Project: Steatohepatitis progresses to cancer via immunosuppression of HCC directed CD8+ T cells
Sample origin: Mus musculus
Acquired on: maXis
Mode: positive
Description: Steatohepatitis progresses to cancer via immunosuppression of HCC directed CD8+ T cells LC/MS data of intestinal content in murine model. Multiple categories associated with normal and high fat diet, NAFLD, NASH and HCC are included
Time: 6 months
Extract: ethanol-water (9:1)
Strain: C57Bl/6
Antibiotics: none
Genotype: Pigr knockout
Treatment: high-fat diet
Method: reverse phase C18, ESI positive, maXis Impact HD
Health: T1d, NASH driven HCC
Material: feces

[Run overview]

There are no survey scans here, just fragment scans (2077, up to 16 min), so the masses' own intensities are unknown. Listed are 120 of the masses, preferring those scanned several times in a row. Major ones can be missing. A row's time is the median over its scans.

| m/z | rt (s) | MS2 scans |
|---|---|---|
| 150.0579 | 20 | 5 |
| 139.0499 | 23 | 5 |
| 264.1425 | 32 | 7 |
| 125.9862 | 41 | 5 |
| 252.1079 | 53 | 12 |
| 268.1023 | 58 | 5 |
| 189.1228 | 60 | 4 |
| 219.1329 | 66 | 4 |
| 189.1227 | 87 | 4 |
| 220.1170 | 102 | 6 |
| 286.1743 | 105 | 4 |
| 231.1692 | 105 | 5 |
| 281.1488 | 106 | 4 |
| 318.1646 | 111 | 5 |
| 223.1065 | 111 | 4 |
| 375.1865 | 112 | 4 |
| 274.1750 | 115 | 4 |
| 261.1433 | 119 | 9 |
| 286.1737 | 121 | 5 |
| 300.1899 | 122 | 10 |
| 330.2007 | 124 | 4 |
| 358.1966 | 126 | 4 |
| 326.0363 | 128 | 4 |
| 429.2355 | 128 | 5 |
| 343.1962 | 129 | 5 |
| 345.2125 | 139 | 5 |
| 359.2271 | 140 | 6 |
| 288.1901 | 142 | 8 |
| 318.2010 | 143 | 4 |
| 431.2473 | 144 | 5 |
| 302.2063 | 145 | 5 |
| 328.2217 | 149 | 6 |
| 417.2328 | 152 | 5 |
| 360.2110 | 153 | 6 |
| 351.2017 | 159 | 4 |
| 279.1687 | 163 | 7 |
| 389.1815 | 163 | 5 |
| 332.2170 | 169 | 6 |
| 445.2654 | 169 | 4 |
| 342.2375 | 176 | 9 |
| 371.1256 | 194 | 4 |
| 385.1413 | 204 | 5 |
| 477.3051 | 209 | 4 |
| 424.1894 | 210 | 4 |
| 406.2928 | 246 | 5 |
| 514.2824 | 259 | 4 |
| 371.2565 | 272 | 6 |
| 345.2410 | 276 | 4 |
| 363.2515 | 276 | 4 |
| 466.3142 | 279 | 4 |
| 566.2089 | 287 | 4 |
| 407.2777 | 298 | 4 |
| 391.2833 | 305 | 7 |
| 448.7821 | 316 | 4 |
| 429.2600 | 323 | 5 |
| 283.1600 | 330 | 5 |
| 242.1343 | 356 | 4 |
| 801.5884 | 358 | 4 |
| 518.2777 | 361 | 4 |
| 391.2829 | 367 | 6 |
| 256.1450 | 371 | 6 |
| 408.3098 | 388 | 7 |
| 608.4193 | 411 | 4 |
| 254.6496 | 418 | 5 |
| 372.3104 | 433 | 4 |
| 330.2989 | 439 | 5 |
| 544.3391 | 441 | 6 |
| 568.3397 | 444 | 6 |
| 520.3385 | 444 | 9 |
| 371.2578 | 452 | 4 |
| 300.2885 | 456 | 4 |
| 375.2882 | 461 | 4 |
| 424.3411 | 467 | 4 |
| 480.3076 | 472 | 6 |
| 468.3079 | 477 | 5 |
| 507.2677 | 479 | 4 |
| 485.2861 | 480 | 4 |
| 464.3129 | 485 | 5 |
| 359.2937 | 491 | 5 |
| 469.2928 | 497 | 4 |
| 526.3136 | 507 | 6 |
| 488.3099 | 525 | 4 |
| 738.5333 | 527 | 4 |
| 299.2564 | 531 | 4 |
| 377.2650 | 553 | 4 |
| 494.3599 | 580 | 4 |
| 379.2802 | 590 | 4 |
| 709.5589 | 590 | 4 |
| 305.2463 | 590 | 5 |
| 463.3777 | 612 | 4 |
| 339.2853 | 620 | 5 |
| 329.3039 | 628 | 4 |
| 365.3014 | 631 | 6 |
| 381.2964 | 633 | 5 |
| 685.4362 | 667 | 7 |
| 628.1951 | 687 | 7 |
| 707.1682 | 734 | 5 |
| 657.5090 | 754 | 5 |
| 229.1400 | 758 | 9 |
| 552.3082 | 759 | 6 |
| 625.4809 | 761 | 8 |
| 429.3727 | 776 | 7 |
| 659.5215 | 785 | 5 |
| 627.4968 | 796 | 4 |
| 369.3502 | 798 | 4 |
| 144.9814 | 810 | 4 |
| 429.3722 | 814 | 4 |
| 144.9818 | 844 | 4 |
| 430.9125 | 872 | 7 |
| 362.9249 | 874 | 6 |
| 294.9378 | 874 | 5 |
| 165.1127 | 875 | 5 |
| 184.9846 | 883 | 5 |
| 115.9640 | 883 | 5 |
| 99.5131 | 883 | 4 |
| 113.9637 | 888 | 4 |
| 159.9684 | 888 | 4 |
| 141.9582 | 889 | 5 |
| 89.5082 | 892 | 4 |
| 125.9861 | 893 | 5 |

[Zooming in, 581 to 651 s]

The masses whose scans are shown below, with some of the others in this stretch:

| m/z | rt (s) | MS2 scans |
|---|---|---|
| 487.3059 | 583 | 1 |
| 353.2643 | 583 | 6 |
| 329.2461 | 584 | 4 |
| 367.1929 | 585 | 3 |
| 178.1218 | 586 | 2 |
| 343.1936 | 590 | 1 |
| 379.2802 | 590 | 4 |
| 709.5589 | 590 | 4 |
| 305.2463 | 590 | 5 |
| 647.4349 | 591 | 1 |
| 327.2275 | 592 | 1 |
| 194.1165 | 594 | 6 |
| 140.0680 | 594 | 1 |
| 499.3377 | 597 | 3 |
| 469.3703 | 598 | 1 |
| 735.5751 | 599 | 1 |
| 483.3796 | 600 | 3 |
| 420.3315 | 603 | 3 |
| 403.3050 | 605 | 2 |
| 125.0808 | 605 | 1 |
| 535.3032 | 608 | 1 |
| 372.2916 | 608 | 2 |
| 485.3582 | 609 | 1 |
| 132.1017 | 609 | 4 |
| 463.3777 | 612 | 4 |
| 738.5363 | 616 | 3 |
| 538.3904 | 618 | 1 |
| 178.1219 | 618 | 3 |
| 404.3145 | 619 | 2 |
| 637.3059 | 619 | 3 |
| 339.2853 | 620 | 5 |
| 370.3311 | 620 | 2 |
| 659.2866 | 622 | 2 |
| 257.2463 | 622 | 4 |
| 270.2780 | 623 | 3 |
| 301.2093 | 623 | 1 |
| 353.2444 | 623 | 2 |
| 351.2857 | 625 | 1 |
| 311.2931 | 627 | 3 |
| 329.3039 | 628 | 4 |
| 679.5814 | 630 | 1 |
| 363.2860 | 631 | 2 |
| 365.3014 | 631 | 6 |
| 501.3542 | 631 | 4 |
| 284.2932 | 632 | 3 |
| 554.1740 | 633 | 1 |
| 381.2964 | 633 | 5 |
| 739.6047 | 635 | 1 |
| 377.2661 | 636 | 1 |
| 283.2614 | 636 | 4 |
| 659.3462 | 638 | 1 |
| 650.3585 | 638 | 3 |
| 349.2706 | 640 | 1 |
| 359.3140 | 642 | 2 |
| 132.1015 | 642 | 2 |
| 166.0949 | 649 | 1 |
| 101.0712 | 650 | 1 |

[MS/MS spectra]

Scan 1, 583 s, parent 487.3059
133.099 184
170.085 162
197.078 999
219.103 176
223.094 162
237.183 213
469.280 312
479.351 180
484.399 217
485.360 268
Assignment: The ion is C29H43O6+. A better scan would help confirm this. Much of the strong signal is not assigned to this ion.

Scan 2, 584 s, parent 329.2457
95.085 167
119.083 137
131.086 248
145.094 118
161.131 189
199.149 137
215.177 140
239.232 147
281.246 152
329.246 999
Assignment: The ion is C22H33O2+.

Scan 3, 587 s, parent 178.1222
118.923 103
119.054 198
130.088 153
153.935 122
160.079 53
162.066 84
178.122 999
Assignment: Tentative composition C11H16NO+. A better scan would help confirm this.

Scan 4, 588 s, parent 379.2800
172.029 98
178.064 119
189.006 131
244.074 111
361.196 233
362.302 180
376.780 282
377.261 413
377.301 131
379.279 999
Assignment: Tentative composition C21H40NaO4+. A better scan would help confirm this. Much of the strong signal is not assigned to this ion.

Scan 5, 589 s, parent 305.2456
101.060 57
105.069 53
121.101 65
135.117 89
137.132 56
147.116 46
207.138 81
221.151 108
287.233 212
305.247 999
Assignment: The ion is C20H33O2+. Estimated probability 1.00.
Peaks:
305.247 = C20H33O2+ (precursor)
221.151 = C14H21O2+ (C6H12 lost)
207.138 = C13H19O2+ (C7H14 lost)
147.116 = C11H15+ (C9H18O2 lost)
137.132 = C10H17+ (C10H16O2 lost)
135.117 = C10H15+ (C10H18O2 lost)
121.101 = C9H13+ (C11H20O2 lost)
105.069 = C8H9+
101.060 = C5H9O2+

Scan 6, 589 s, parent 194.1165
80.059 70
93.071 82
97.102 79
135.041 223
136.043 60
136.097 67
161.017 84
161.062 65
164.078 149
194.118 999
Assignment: The ion is C11H16NO2+. A better scan would help confirm this.

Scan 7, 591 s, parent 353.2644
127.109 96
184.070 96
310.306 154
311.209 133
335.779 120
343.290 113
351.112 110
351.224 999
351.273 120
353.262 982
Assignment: Tentative composition C19H38NaO4+. Another ion of the same compound would help confirm this. Much of the strong signal is not assigned to this ion.

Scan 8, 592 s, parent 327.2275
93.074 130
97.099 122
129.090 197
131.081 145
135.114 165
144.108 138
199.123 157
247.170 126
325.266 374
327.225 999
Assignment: Unassigned.

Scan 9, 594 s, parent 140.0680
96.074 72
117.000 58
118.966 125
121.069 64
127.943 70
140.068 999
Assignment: Tentative composition C5H11NNaO2+. Another ion of the same compound would help confirm this.

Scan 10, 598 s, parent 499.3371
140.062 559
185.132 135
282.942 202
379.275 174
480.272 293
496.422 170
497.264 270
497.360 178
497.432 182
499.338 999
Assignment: Tentative composition C24H52O8P+. A better scan would help confirm this.

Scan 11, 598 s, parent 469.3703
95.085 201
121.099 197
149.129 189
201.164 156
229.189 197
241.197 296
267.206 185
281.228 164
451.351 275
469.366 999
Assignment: Tentative composition C31H49O3+. A better scan would help confirm this.

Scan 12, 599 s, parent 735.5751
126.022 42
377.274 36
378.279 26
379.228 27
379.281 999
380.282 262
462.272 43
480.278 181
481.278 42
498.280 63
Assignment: Tentative composition C42H80NaO8+. A better scan would help confirm this. Estimated probability 0.78.
Peaks:
481.278 = C24H42NaO8+

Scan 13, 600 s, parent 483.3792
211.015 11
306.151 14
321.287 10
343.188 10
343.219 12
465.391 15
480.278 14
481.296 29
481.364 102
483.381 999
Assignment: The ion is C30H52NaO3+. A better scan would help confirm this.

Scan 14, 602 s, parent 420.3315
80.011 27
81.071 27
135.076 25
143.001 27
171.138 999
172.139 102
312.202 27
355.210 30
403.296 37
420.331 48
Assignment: [M+NH4]+ of C22H42O6; best candidate, uncertain: Triethylene glycol bis(2-ethylhexanoate), CCCCC(CC)C(=O)OCCOCCOCCOC(=O)C(CC)CCCC. A better scan would help confirm this. Estimated probability 0.55.
Ranked candidates for C22H42O6 [M+NH4]+:
Triethylene glycol bis(2-ethylhexanoate), CCCCC(CC)C(=O)OCCOCCOCCOC(=O)C(CC)CCCC, p=0.55
other, p=0.45
Peaks:
420.331 = C22H46NO6+ (precursor)
171.138 = C10H19O2+

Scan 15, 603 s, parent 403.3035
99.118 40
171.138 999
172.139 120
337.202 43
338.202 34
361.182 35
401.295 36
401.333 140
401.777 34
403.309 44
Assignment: Elutes with scan 14, and the two masses fit one molecule, C22H42O6, as [M+NH4]+ there and [M+H]+ here. [M+H]+ of C22H42O6; a weak lead is Triethylene glycol bis(2-ethylhexanoate), CCCCC(CC)C(=O)OCCOCCOCCOC(=O)C(CC)CCCC or something close to it. A better scan would help confirm this. Estimated probability 0.59.
Ranked candidates for C22H42O6 [M+H]+:
Triethylene glycol bis(2-ethylhexanoate), CCCCC(CC)C(=O)OCCOCCOCCOC(=O)C(CC)CCCC, p=0.45
CCCCC(CC)C(=O)OC(C)OCCOC(C)OC(=O)C(CC)CCCC, p=0.04
CCCC(CCC)C(=O)OCCOCCOCCOC(=O)C(CCC)CCC (in silico), p=0.03
other, p=0.48
Peaks:
403.309 = C22H43O6+ (precursor)
171.138 = C10H19O2+

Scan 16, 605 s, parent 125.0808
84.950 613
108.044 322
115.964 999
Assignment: Tentative composition C5H9N4+. A better scan would help confirm this.

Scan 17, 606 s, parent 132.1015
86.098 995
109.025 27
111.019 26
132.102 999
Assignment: Tentative composition C6H14NO2+. A better scan would help confirm this.

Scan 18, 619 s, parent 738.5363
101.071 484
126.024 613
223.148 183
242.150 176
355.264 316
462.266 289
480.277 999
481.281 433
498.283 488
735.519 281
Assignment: Fragments with one fitting formula: 101.071 C4H9N2O+.

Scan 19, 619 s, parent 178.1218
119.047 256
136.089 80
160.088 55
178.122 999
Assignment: The ion is C11H16NO+.

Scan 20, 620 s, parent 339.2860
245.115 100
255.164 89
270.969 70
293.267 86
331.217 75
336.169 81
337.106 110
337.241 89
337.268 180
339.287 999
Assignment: Tentative composition C21H39O3+. A better scan would help confirm this.

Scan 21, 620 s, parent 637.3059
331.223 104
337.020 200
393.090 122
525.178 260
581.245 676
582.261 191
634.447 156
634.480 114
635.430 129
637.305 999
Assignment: Losses from the precursor: C4H8 to 581.245. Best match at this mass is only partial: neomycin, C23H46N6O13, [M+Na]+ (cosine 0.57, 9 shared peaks).

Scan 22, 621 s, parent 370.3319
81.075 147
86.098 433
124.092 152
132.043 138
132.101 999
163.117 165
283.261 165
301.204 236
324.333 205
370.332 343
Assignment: The ion is C22H44NO3+.

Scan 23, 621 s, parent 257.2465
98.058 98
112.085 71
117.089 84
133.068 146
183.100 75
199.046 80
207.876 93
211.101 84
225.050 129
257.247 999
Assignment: Tentative composition C16H33O2+.

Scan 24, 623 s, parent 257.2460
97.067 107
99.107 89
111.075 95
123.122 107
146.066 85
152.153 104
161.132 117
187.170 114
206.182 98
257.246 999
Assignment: Tentative composition C16H33O2+. A better scan would help confirm this.

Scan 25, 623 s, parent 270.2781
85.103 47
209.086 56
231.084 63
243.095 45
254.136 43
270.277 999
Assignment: Tentative composition C17H36NO+.

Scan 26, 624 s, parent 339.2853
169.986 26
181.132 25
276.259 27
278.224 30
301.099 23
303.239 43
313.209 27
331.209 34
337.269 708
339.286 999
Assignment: The ion is C21H39O3+. A better scan would help confirm this.

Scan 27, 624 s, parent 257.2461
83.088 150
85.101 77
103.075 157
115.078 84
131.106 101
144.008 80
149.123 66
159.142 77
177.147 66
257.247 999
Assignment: Ion C16H33O2+, likely [M+H]+ of C16H32O2; structure open.

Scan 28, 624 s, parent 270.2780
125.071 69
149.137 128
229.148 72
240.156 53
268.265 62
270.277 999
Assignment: Tentative composition C17H36NO+.

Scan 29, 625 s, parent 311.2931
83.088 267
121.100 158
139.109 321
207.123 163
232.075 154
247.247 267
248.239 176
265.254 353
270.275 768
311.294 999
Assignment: Tentative composition C20H39O2+. Much of the strong signal is not assigned to this ion.

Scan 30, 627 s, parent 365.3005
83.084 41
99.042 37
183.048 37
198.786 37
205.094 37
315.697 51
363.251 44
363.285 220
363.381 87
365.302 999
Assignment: Tentative composition C21H42NaO3+. A better scan would help confirm this.

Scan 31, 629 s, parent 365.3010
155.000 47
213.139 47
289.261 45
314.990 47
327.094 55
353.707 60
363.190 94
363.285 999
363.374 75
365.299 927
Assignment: The ion is C21H42NaO3+. Another ion of the same compound would help confirm this.

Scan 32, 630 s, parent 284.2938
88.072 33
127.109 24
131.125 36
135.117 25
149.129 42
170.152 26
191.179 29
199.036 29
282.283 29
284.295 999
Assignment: Tentative composition C18H38NO+.

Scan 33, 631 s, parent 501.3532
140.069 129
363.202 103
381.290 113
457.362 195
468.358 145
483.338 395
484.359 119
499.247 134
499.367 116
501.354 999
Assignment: Tentative composition C31H49O5+. A better scan would help confirm this.

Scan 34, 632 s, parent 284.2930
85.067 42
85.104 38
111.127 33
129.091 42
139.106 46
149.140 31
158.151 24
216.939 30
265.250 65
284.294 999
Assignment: Tentative composition C18H38NO+.

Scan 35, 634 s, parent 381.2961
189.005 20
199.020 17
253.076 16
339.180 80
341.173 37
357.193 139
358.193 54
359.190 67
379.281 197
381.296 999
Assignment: Tentative composition C21H42NaO4+. A better scan would help confirm this.

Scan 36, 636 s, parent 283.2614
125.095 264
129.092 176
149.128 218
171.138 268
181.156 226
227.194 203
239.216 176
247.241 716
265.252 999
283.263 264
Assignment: The ion is C18H35O2+.

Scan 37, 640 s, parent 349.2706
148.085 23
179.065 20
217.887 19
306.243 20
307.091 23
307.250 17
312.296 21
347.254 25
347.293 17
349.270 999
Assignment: Tentative composition C22H37O3+. A better scan would help confirm this.

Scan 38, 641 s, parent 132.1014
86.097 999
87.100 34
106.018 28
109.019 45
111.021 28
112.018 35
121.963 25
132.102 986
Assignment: Ion C6H14NO2+, likely [M+H]+ of C6H13NO2; structure open. Estimated probability 0.93. Class: Carboxylic acids and derivatives. A better scan would help confirm this.
Ranked candidates for C6H13NO2 [M+H]+:
Leucine, CC(C)CC(N)C(=O)O, p=0.45
Isoleucine, CCC(C)C(N)C(=O)O, p=0.09
other, p=0.46
Peaks:
132.102 = C6H14NO2+ (precursor)
86.097 = C5H12N+ (CH2O2 lost)

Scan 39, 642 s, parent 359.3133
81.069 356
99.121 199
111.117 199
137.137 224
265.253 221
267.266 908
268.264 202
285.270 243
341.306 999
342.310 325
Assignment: Tentatively the lipid MG 18:0 (C21H42O4, [M+H]+). Estimated probability 0.56.
Peaks:
341.306 = C21H41O3+ (H2O lost)
267.266 = C18H35O+ (C3H8O3 lost)
265.253 = C18H33O+
111.117 = C8H15+
81.069 = C6H9+

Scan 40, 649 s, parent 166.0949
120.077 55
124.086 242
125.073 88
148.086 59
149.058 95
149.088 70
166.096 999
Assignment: Tentative composition C6H13N3NaO+. A better scan would help confirm this.

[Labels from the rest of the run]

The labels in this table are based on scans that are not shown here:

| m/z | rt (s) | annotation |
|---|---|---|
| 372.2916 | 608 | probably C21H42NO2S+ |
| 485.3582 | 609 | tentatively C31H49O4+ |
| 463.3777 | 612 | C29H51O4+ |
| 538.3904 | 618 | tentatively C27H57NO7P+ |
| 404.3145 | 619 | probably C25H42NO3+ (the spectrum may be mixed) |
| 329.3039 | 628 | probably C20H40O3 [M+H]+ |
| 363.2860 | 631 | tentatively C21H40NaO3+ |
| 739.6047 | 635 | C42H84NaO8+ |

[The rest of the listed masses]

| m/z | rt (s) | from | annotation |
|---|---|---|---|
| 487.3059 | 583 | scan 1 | probably C29H43O6+ (the spectrum may be mixed) |
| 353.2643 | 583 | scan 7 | tentatively C19H38NaO4+ (the spectrum may be mixed) |
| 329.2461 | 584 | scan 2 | probably C22H33O2+ |
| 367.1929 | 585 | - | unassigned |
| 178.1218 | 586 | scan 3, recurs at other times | tentatively C11H16NO+ (perhaps background, or a peak's tail) |
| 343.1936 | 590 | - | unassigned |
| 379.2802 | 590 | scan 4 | tentatively C21H40NaO4+ (the spectrum may be mixed) |
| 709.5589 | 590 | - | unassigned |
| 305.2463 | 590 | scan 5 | C20H33O2+ |
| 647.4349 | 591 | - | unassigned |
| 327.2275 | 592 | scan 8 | unassigned |
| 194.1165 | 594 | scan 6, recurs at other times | probably C11H16NO2+ (perhaps background, or a peak's tail) |
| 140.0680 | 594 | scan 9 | tentatively C5H11NNaO2+ |
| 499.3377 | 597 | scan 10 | tentatively C24H52O8P+ |
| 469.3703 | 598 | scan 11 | tentatively C31H49O3+ |
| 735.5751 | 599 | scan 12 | tentatively C42H80NaO8+ |
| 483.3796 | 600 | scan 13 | probably C30H52NaO3+ |
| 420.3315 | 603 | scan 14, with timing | probably [M+NH4]+ of the molecule that gives 403.3050 (tentatively Triethylene glycol bis(2-ethylhexanoate) or an isomer), usually a lab contaminant |
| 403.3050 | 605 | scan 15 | tentatively Triethylene glycol bis(2-ethylhexanoate) or an isomer, C22H42O6 [M+H]+, usually a lab contaminant |
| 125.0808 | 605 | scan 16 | tentatively C5H9N4+ |
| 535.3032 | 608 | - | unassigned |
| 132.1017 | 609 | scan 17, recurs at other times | tentatively C6H14NO2+ (perhaps background, or a peak's tail) |
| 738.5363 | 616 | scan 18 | unassigned |
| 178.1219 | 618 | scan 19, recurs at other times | probably C11H16NO+ (perhaps background, or a peak's tail) |
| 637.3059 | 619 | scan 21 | unassigned |
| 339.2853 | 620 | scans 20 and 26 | tentatively C21H39O3+ |
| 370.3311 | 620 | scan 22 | probably C22H44NO3+ |
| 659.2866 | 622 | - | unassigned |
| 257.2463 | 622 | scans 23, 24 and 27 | probably C16H32O2 [M+H]+ |
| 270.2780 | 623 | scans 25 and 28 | tentatively C17H36NO+ |
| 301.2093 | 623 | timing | probably [M+2Na-H]+ of the molecule that gives 257.2463 (C16H32O2) |
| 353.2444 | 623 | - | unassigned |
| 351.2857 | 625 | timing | probably [M+Na]+ of the molecule that gives 329.3039 (C20H40O3) |
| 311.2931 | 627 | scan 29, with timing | probably [M+H-H2O]+ of the molecule that gives 329.3039 (C20H40O3) |
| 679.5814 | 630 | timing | probably [2M+Na]+ of the molecule that gives 329.3039 (C20H40O3) |
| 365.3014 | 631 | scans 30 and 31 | tentatively C21H42NaO3+ |
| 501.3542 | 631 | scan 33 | tentatively C31H49O5+ |
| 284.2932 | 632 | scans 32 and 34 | tentatively C18H38NO+ |
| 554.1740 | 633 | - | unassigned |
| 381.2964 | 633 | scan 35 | tentatively C21H42NaO4+ |
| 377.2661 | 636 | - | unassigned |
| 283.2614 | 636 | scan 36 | probably C18H35O2+ |
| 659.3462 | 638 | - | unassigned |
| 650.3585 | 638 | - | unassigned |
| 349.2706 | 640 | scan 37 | tentatively C22H37O3+ |
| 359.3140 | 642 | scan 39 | tentatively MG 18:0, C21H42O4 [M+H]+ |
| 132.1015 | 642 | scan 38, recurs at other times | probably C6H13NO2 [M+H]+ (perhaps background, or a peak's tail) |
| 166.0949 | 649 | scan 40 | tentatively C6H13N3NaO+ |
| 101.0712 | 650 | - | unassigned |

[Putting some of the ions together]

- At 605 s, 2 masses probably come from one molecule, tentatively Triethylene glycol bis(2-ethylhexanoate) or an isomer (C22H42O6), usually a lab contaminant: 403.3050 [M+H]+ and 420.3315 [M+NH4]+.
- At 622 s, 2 masses probably come from one molecule, C16H32O2: 257.2463 [M+H]+ and 301.2093 [M+2Na-H]+.
- At 628 s, 4 masses probably come from one molecule, C20H40O3: 329.3039 [M+H]+, 351.2857 [M+Na]+, 311.2931 [M+H-H2O]+ and 679.5814 [2M+Na]+.